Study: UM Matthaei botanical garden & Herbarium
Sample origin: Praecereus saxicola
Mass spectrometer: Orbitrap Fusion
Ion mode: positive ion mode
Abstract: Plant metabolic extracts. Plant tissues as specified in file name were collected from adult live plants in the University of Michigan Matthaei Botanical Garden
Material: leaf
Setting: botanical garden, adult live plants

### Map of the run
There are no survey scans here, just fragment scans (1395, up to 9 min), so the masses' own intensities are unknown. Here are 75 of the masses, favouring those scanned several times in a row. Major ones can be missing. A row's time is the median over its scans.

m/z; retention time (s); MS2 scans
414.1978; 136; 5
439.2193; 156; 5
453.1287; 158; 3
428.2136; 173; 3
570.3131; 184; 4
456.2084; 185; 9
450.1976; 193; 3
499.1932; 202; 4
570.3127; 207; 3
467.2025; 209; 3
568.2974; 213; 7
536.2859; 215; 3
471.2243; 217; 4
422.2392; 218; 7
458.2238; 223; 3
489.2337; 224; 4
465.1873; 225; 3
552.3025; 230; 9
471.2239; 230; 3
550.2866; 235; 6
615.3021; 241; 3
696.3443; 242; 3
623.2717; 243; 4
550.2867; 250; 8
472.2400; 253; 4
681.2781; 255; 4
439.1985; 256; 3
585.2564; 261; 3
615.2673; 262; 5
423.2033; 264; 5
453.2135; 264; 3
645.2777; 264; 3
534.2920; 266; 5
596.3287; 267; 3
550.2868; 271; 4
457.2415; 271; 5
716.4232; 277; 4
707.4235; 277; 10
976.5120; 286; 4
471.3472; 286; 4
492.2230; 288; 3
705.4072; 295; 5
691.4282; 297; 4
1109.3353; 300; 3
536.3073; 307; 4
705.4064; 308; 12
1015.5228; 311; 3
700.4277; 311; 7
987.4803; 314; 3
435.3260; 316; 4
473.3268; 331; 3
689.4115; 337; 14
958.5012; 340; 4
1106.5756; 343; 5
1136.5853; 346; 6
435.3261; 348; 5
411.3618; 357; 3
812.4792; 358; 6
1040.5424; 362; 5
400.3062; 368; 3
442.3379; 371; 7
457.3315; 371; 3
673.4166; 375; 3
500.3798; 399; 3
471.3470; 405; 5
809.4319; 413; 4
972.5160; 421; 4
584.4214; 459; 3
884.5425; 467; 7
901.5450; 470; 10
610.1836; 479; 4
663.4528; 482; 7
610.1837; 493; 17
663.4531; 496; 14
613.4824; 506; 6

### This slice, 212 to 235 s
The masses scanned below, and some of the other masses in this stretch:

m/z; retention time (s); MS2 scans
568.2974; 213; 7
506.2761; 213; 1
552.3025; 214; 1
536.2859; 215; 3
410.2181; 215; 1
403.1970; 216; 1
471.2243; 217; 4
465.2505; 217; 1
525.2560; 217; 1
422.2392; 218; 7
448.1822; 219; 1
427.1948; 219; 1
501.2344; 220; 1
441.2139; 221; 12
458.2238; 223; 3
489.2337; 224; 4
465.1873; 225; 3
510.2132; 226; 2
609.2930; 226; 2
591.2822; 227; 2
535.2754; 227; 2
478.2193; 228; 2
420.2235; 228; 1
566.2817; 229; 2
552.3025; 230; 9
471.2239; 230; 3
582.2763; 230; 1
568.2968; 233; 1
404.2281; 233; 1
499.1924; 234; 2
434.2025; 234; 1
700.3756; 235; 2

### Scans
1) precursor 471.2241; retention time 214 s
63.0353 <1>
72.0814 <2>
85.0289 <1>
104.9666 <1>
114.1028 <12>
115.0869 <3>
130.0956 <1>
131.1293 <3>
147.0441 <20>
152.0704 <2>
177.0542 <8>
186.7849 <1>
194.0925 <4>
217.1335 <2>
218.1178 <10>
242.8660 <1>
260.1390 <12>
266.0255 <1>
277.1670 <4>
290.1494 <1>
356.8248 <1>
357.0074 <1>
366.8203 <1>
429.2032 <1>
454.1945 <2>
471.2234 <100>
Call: Small ions: 152.0704 C8H10NO2+, 131.1293 C5H15N4+, 115.0869 C5H11N2O+, 114.1028 C5H12N3+, 85.0289 C4H5O2+. Formula candidates: C24H31N4O6+, score 0.45.

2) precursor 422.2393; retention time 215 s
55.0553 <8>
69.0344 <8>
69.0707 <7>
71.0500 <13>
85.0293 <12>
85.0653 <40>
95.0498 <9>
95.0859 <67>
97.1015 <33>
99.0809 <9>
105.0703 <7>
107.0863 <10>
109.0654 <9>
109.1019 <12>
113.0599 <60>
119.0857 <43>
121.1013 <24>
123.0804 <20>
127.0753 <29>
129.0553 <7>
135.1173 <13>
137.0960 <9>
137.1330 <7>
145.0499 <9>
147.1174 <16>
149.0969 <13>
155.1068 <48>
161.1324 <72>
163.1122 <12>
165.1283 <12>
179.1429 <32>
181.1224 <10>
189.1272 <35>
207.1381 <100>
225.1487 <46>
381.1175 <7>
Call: Ion C19H36NO9+, likely [M+NH4]+ of C19H32O9; structure open.
Peak formulas, by exact mass:
m/z 225.1487 C13H21O3+
m/z 207.1381 C13H19O2+
m/z 189.1272 C13H17O+
m/z 181.1224 C11H17O2+
m/z 179.1429 C12H19O+
m/z 165.1283 C11H17O+
m/z 163.1122 C11H15O+
m/z 161.1324 C12H17+
m/z 155.1068 C9H15O2+
m/z 149.0969 C10H13O+
m/z 147.1174 C11H15+
m/z 145.0499 C6H9O4+
m/z 137.1330 C10H17+
m/z 137.0960 C9H13O+
m/z 135.1173 C10H15+
m/z 129.0553 C6H9O3+
m/z 127.0753 C7H11O2+
m/z 123.0804 C8H11O+
m/z 121.1013 C9H13+
m/z 119.0857 C9H11+
m/z 113.0599 C6H9O2+
m/z 109.1019 C8H13+
m/z 109.0654 C7H9O+
m/z 107.0863 C8H11+
m/z 105.0703 C8H9+
m/z 99.0809 C6H11O+
m/z 97.1015 C7H13+
m/z 95.0859 C7H11+
m/z 95.0498 C6H7O+
m/z 85.0653 C5H9O+
m/z 85.0293 C4H5O2+
m/z 71.0500 C4H7O+
m/z 69.0707 C5H9+
m/z 69.0344 C4H5O+

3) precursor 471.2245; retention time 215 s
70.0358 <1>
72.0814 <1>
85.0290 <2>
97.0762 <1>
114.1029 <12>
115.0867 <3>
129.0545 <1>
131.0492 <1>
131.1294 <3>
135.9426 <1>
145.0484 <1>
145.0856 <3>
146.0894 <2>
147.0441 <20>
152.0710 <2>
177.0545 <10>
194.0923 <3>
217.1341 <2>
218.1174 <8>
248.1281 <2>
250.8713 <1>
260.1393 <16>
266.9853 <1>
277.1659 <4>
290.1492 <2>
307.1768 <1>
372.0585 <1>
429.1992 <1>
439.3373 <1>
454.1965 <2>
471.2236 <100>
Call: Small ions: 152.0710 C8H10NO2+, 145.0856 C7H13O3+, 131.1294 C5H15N4+, 129.0545 C6H9O3+, 115.0867 C5H11N2O+, 114.1029 C5H12N3+. Formula candidates: C24H31N4O6+, score 0.17.

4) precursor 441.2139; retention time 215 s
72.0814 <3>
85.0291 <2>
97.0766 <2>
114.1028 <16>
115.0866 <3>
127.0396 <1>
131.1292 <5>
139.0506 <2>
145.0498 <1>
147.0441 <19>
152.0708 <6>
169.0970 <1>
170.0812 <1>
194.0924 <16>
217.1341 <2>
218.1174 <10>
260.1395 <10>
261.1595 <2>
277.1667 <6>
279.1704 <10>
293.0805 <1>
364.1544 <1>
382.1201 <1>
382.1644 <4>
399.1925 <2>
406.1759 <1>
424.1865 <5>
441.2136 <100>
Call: Best ion formula, uncertain: C23H29N4O5+.
Peak formulas, by exact mass:
m/z 441.2136 C23H29N4O5+ (precursor)
m/z 424.1865 C23H26N3O5+ (NH3 lost)
m/z 406.1759 C23H24N3O4+ (H2O + NH3 lost)
m/z 399.1925 C22H27N2O5+ (CH2N2 lost)
m/z 382.1644 C22H24NO5+ (CH5N3 lost)
m/z 364.1544 C22H22NO4+ (CH7N3O lost)
m/z 293.0805 C18H13O4+
m/z 279.1704 C15H23N2O3+
m/z 277.1667 C14H21N4O2+
m/z 261.1595 C15H21N2O2+
m/z 260.1395 C14H18N3O2+
m/z 218.1174 C13H16NO2+
m/z 217.1341 C13H17N2O+
m/z 194.0924 C9H12N3O2+
m/z 170.0812 C8H12NO3+
m/z 169.0970 C8H13N2O2+
m/z 152.0708 C8H10NO2+
m/z 147.0441 C9H7O2+
m/z 145.0498 C6H9O4+
m/z 139.0506 C6H7N2O2+
m/z 131.1292 C5H15N4+
m/z 115.0866 C5H11N2O+
m/z 114.1028 C5H12N3+
m/z 97.0766 C5H9N2+
m/z 85.0291 C4H5O2+
m/z 72.0814 C4H10N+

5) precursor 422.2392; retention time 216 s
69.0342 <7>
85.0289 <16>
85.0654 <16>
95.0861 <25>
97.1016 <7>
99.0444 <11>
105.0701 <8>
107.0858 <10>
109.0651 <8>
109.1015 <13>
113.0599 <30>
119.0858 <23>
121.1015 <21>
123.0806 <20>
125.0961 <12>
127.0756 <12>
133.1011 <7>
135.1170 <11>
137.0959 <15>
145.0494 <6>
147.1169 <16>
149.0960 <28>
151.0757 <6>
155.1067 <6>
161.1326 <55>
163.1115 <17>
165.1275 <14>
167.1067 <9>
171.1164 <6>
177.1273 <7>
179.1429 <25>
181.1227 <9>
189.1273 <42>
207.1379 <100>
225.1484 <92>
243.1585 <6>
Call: Ion C19H36NO9+, likely [M+NH4]+ of C19H32O9; structure open.
Peak formulas, by exact mass:
m/z 243.1585 C13H23O4+
m/z 225.1484 C13H21O3+
m/z 207.1379 C13H19O2+
m/z 189.1273 C13H17O+
m/z 181.1227 C11H17O2+
m/z 179.1429 C12H19O+
m/z 177.1273 C12H17O+
m/z 171.1164 C13H15+
m/z 167.1067 C10H15O2+
m/z 165.1275 C11H17O+
m/z 163.1115 C11H15O+
m/z 161.1326 C12H17+
m/z 155.1067 C9H15O2+
m/z 151.0757 C9H11O2+
m/z 149.0960 C10H13O+
m/z 147.1169 C11H15+
m/z 145.0494 C6H9O4+
m/z 137.0959 C9H13O+
m/z 135.1170 C10H15+
m/z 133.1011 C10H13+
m/z 127.0756 C7H11O2+
m/z 125.0961 C8H13O+
m/z 123.0806 C8H11O+
m/z 121.1015 C9H13+
m/z 119.0858 C9H11+
m/z 113.0599 C6H9O2+
m/z 109.1015 C8H13+
m/z 109.0651 C7H9O+
m/z 107.0858 C8H11+
m/z 105.0701 C8H9+
m/z 99.0444 C5H7O2+
m/z 97.1016 C7H13+
m/z 95.0861 C7H11+
m/z 85.0654 C5H9O+
m/z 85.0289 C4H5O2+
m/z 69.0342 C4H5O+

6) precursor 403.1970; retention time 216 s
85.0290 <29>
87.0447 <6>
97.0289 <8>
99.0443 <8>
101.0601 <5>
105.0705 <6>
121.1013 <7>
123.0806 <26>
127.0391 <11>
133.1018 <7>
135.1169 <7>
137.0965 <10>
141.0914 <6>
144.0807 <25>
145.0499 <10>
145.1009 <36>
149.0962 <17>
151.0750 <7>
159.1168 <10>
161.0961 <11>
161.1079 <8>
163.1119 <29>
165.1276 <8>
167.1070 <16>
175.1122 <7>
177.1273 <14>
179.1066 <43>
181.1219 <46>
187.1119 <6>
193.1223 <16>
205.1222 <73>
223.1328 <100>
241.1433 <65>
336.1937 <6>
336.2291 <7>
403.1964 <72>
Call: Ion C19H31O9+, likely [M+H]+ of C19H30O9; structure open.
Peak formulas, by exact mass:
m/z 403.1964 C19H31O9+ (precursor)
m/z 241.1433 C13H21O4+
m/z 223.1328 C13H19O3+
m/z 205.1222 C13H17O2+
m/z 193.1223 C12H17O2+
m/z 187.1119 C13H15O+
m/z 181.1219 C11H17O2+
m/z 179.1066 C11H15O2+
m/z 177.1273 C12H17O+
m/z 175.1122 C12H15O+
m/z 167.1070 C10H15O2+
m/z 165.1276 C11H17O+
m/z 163.1119 C11H15O+
m/z 161.0961 C11H13O+
m/z 159.1168 C12H15+
m/z 151.0750 C9H11O2+
m/z 149.0962 C10H13O+
m/z 145.1009 C11H13+
m/z 145.0499 C6H9O4+
m/z 141.0914 C8H13O2+
m/z 137.0965 C9H13O+
m/z 135.1169 C10H15+
m/z 133.1018 C10H13+
m/z 127.0391 C6H7O3+
m/z 123.0806 C8H11O+
m/z 121.1013 C9H13+
m/z 105.0705 C8H9+
m/z 101.0601 C5H9O2+
m/z 99.0443 C5H7O2+
m/z 97.0289 C5H5O2+
m/z 87.0447 C4H7O2+
m/z 85.0290 C4H5O2+

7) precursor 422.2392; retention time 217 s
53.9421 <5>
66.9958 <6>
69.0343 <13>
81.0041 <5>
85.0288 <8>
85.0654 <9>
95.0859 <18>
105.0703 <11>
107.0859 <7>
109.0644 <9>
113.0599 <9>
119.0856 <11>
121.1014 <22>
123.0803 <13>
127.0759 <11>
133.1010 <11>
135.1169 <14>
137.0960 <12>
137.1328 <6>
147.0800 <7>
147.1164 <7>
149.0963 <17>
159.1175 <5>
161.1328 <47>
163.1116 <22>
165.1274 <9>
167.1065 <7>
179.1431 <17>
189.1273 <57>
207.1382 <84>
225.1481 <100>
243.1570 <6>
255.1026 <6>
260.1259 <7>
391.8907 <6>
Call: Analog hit: a known compound | CC1=C(COC2OC(CO)C(O)C(O)C2O)C(C(CO)C(=O)O)CC1 | [M+NH4]+ | delta +42.0470 | +C3H6. (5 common, 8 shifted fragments) Formula C19H32O9, [M+NH4]+. Treat the relationship as a lead only.
Peak formulas, by exact mass:
m/z 225.1481 C13H21O3+
m/z 207.1382 C13H19O2+
m/z 189.1273 C13H17O+
m/z 179.1431 C12H19O+
m/z 165.1274 C11H17O+
m/z 161.1328 C12H17+
m/z 159.1175 C12H15+
m/z 147.1164 C11H15+
m/z 147.0800 C10H11O+
m/z 137.1328 C10H17+
m/z 137.0960 C9H13O+
m/z 135.1169 C10H15+
m/z 133.1010 C10H13+
m/z 123.0803 C8H11O+
m/z 121.1014 C9H13+
m/z 119.0856 C9H11+
m/z 107.0859 C8H11+
m/z 105.0703 C8H9+
m/z 95.0859 C7H11+

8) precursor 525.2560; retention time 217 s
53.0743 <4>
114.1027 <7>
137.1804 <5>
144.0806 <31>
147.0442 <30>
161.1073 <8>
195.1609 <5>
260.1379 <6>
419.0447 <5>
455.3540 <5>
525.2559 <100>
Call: Small ions: 161.1073 C10H13N2+, 144.0806 C10H10N+, 114.1027 C5H12N3+.

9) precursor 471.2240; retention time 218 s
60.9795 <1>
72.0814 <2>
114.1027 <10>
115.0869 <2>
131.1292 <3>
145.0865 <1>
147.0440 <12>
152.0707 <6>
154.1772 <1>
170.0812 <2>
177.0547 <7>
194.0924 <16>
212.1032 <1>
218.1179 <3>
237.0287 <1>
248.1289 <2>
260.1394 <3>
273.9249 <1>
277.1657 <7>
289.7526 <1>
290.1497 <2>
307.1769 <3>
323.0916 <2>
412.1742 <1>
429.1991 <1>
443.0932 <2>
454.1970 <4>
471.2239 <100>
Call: Mass differences fit NH3 to 454.1970. Formula candidates: C24H31N4O6+, score 0.66. Under C24H31N4O6+: peaks explained: 454.1970 C24H28N3O6+, 323.0916 C19H15O5+, 307.1769 C15H23N4O3+, 290.1497 C15H20N3O3+, 277.1657 C14H21N4O2+, 260.1394 C14H18N3O2+, 248.1289 C14H18NO3+, 218.1179 C13H16NO2+, 212.1032 C9H14N3O3+, 194.0924 C9H12N3O2+, 177.0547 C10H9O3+, 170.0812 C8H12NO3+, 152.0707 C8H10NO2+, 147.0440 C9H7O2+, 145.0865 C7H13O3+, 131.1292 C5H15N4+, 115.0869 C5H11N2O+, 114.1027 C5H12N3+, 72.0814 C4H10N+.

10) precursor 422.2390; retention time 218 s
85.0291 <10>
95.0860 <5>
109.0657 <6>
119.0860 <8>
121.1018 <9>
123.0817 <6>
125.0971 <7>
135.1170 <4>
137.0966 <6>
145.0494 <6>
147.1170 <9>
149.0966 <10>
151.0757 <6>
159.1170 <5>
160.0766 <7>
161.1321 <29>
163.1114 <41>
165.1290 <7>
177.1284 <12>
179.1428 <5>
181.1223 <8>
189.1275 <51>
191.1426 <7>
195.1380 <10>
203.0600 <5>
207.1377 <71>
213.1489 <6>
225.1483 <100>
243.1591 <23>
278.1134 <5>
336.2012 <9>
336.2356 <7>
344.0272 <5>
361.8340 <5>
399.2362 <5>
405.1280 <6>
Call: Ion C19H36NO9+, likely [M+NH4]+ of C19H32O9; structure open.
Peak formulas, by exact mass:
m/z 336.2012 C15H30NO7+ (C4H6O2 lost)
m/z 243.1591 C13H23O4+
m/z 225.1483 C13H21O3+
m/z 213.1489 C12H21O3+
m/z 207.1377 C13H19O2+
m/z 195.1380 C12H19O2+
m/z 191.1426 C13H19O+
m/z 189.1275 C13H17O+
m/z 181.1223 C11H17O2+
m/z 179.1428 C12H19O+
m/z 177.1284 C12H17O+
m/z 163.1114 C11H15O+
m/z 161.1321 C12H17+
m/z 160.0766 C10H10NO+
m/z 159.1170 C12H15+
m/z 151.0757 C9H11O2+
m/z 149.0966 C10H13O+
m/z 147.1170 C11H15+
m/z 145.0494 C6H9O4+
m/z 137.0966 C9H13O+
m/z 135.1170 C10H15+
m/z 125.0971 C8H13O+
m/z 121.1018 C9H13+
m/z 119.0860 C9H11+
m/z 109.0657 C7H9O+
m/z 95.0860 C7H11+
m/z 85.0291 C4H5O2+

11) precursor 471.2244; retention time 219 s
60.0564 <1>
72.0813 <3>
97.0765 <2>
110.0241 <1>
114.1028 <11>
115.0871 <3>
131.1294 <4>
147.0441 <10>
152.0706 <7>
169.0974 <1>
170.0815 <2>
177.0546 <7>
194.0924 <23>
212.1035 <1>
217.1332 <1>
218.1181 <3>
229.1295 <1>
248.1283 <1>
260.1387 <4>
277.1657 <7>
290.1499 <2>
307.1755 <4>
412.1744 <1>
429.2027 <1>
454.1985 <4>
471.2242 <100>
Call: Mass differences fit NH3 to 454.1985. Small ions: 170.0815 C8H12NO3+, 152.0706 C8H10NO2+, 131.1294 C5H15N4+, 114.1028 C5H12N3+, 97.0765 C5H9N2+. Formula candidates: C24H31N4O6+, score 0.28.

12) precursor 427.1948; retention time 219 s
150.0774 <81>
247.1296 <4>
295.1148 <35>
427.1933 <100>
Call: Appears at about the same time as scan 2, and the two masses fit one molecule, C19H32O9, as [M+NH4]+ there and [M+Na]+ here. So this ion is probably C19H32NaO9+.

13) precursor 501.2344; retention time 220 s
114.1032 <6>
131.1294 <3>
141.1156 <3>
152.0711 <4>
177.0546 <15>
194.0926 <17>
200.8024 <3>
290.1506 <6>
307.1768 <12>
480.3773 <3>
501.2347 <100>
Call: Best ion formula, uncertain: C24H37O11+. This scan alone may not settle the call.

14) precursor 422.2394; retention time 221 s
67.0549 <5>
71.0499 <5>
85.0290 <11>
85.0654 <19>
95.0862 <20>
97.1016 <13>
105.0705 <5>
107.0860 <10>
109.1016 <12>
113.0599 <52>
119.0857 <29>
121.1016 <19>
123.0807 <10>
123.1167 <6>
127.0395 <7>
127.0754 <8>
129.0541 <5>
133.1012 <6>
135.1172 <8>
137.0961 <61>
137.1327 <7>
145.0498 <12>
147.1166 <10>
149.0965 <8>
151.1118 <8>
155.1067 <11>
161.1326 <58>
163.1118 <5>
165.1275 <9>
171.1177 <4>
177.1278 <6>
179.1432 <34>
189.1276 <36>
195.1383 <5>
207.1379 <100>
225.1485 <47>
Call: Ion C19H36NO9+, likely [M+NH4]+ of C19H32O9; structure open.
Peak formulas, by exact mass:
m/z 225.1485 C13H21O3+
m/z 207.1379 C13H19O2+
m/z 195.1383 C12H19O2+
m/z 189.1276 C13H17O+
m/z 179.1432 C12H19O+
m/z 177.1278 C12H17O+
m/z 171.1177 C13H15+
m/z 165.1275 C11H17O+
m/z 163.1118 C11H15O+
m/z 161.1326 C12H17+
m/z 155.1067 C9H15O2+
m/z 151.1118 C10H15O+
m/z 149.0965 C10H13O+
m/z 147.1166 C11H15+
m/z 145.0498 C6H9O4+
m/z 137.1327 C10H17+
m/z 137.0961 C9H13O+
m/z 135.1172 C10H15+
m/z 133.1012 C10H13+
m/z 129.0541 C6H9O3+
m/z 127.0754 C7H11O2+
m/z 127.0395 C6H7O3+
m/z 123.1167 C9H15+
m/z 123.0807 C8H11O+
m/z 121.1016 C9H13+
m/z 119.0857 C9H11+
m/z 113.0599 C6H9O2+
m/z 109.1016 C8H13+
m/z 107.0860 C8H11+
m/z 105.0705 C8H9+
m/z 97.1016 C7H13+
m/z 95.0862 C7H11+
m/z 85.0654 C5H9O+
m/z 85.0290 C4H5O2+
m/z 71.0499 C4H7O+
m/z 67.0549 C5H7+

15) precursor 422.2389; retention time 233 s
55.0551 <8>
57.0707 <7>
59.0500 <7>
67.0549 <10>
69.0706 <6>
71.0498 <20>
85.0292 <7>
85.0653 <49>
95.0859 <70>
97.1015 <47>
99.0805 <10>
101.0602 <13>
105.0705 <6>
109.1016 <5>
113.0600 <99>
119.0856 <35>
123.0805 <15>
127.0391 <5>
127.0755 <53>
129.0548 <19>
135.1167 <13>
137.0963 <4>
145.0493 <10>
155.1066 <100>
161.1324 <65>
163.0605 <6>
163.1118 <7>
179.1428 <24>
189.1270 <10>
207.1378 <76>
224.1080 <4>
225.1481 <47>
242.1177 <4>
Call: Ion C19H36NO9+, likely [M+NH4]+ of C19H32O9; structure open.
Peak formulas, by exact mass:
m/z 225.1481 C13H21O3+
m/z 207.1378 C13H19O2+
m/z 189.1270 C13H17O+
m/z 179.1428 C12H19O+
m/z 163.1118 C11H15O+
m/z 163.0605 C6H11O5+
m/z 161.1324 C12H17+
m/z 155.1066 C9H15O2+
m/z 145.0493 C6H9O4+
m/z 135.1167 C10H15+
m/z 129.0548 C6H9O3+
m/z 127.0755 C7H11O2+
m/z 127.0391 C6H7O3+
m/z 123.0805 C8H11O+
m/z 119.0856 C9H11+
m/z 113.0600 C6H9O2+
m/z 109.1016 C8H13+
m/z 105.0705 C8H9+
m/z 101.0602 C5H9O2+
m/z 99.0805 C6H11O+
m/z 97.1015 C7H13+
m/z 95.0859 C7H11+
m/z 85.0653 C5H9O+
m/z 85.0292 C4H5O2+
m/z 71.0498 C4H7O+
m/z 69.0706 C5H9+
m/z 67.0549 C5H7+
m/z 59.0500 C3H7O+
m/z 57.0707 C4H9+
m/z 55.0551 C4H7+

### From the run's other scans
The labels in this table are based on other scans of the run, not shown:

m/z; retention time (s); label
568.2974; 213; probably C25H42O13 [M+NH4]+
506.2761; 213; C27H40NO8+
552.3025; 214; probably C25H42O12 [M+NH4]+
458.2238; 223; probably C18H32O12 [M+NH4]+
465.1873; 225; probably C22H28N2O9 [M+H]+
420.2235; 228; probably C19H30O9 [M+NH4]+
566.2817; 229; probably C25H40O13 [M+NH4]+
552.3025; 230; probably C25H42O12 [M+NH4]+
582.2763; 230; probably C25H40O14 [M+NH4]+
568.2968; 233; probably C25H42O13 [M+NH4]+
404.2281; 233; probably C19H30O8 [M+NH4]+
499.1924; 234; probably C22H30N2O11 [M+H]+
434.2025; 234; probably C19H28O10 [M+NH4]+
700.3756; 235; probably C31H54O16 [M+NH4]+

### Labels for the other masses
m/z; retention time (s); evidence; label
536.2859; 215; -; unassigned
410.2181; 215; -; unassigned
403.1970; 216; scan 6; probably C19H30O9 [M+H]+
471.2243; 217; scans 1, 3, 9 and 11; unassigned
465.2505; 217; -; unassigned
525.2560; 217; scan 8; unassigned
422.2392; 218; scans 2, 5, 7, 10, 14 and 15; probably C19H32O9 [M+NH4]+
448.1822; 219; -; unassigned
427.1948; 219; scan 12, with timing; probably [M+Na]+ of the molecule that gives 422.2392 (C19H32O9)
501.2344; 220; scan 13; tentatively C24H37O11+
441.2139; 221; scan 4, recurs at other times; tentatively C23H29N4O5+ (perhaps background, or a peak's tail)
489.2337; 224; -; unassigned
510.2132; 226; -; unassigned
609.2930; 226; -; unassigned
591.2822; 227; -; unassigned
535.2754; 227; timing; probably [M+H]+ of the molecule that gives 552.3025 (C25H42O12)
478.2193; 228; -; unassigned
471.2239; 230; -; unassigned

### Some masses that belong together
- At 218 s, 2 masses probably come from one molecule, C19H32O9: 422.2392 [M+NH4]+ and 427.1948 [M+Na]+.
- At 230 s, 2 masses probably come from one molecule, C25H42O12: 552.3025 [M+NH4]+ and 535.2754 [M+H]+.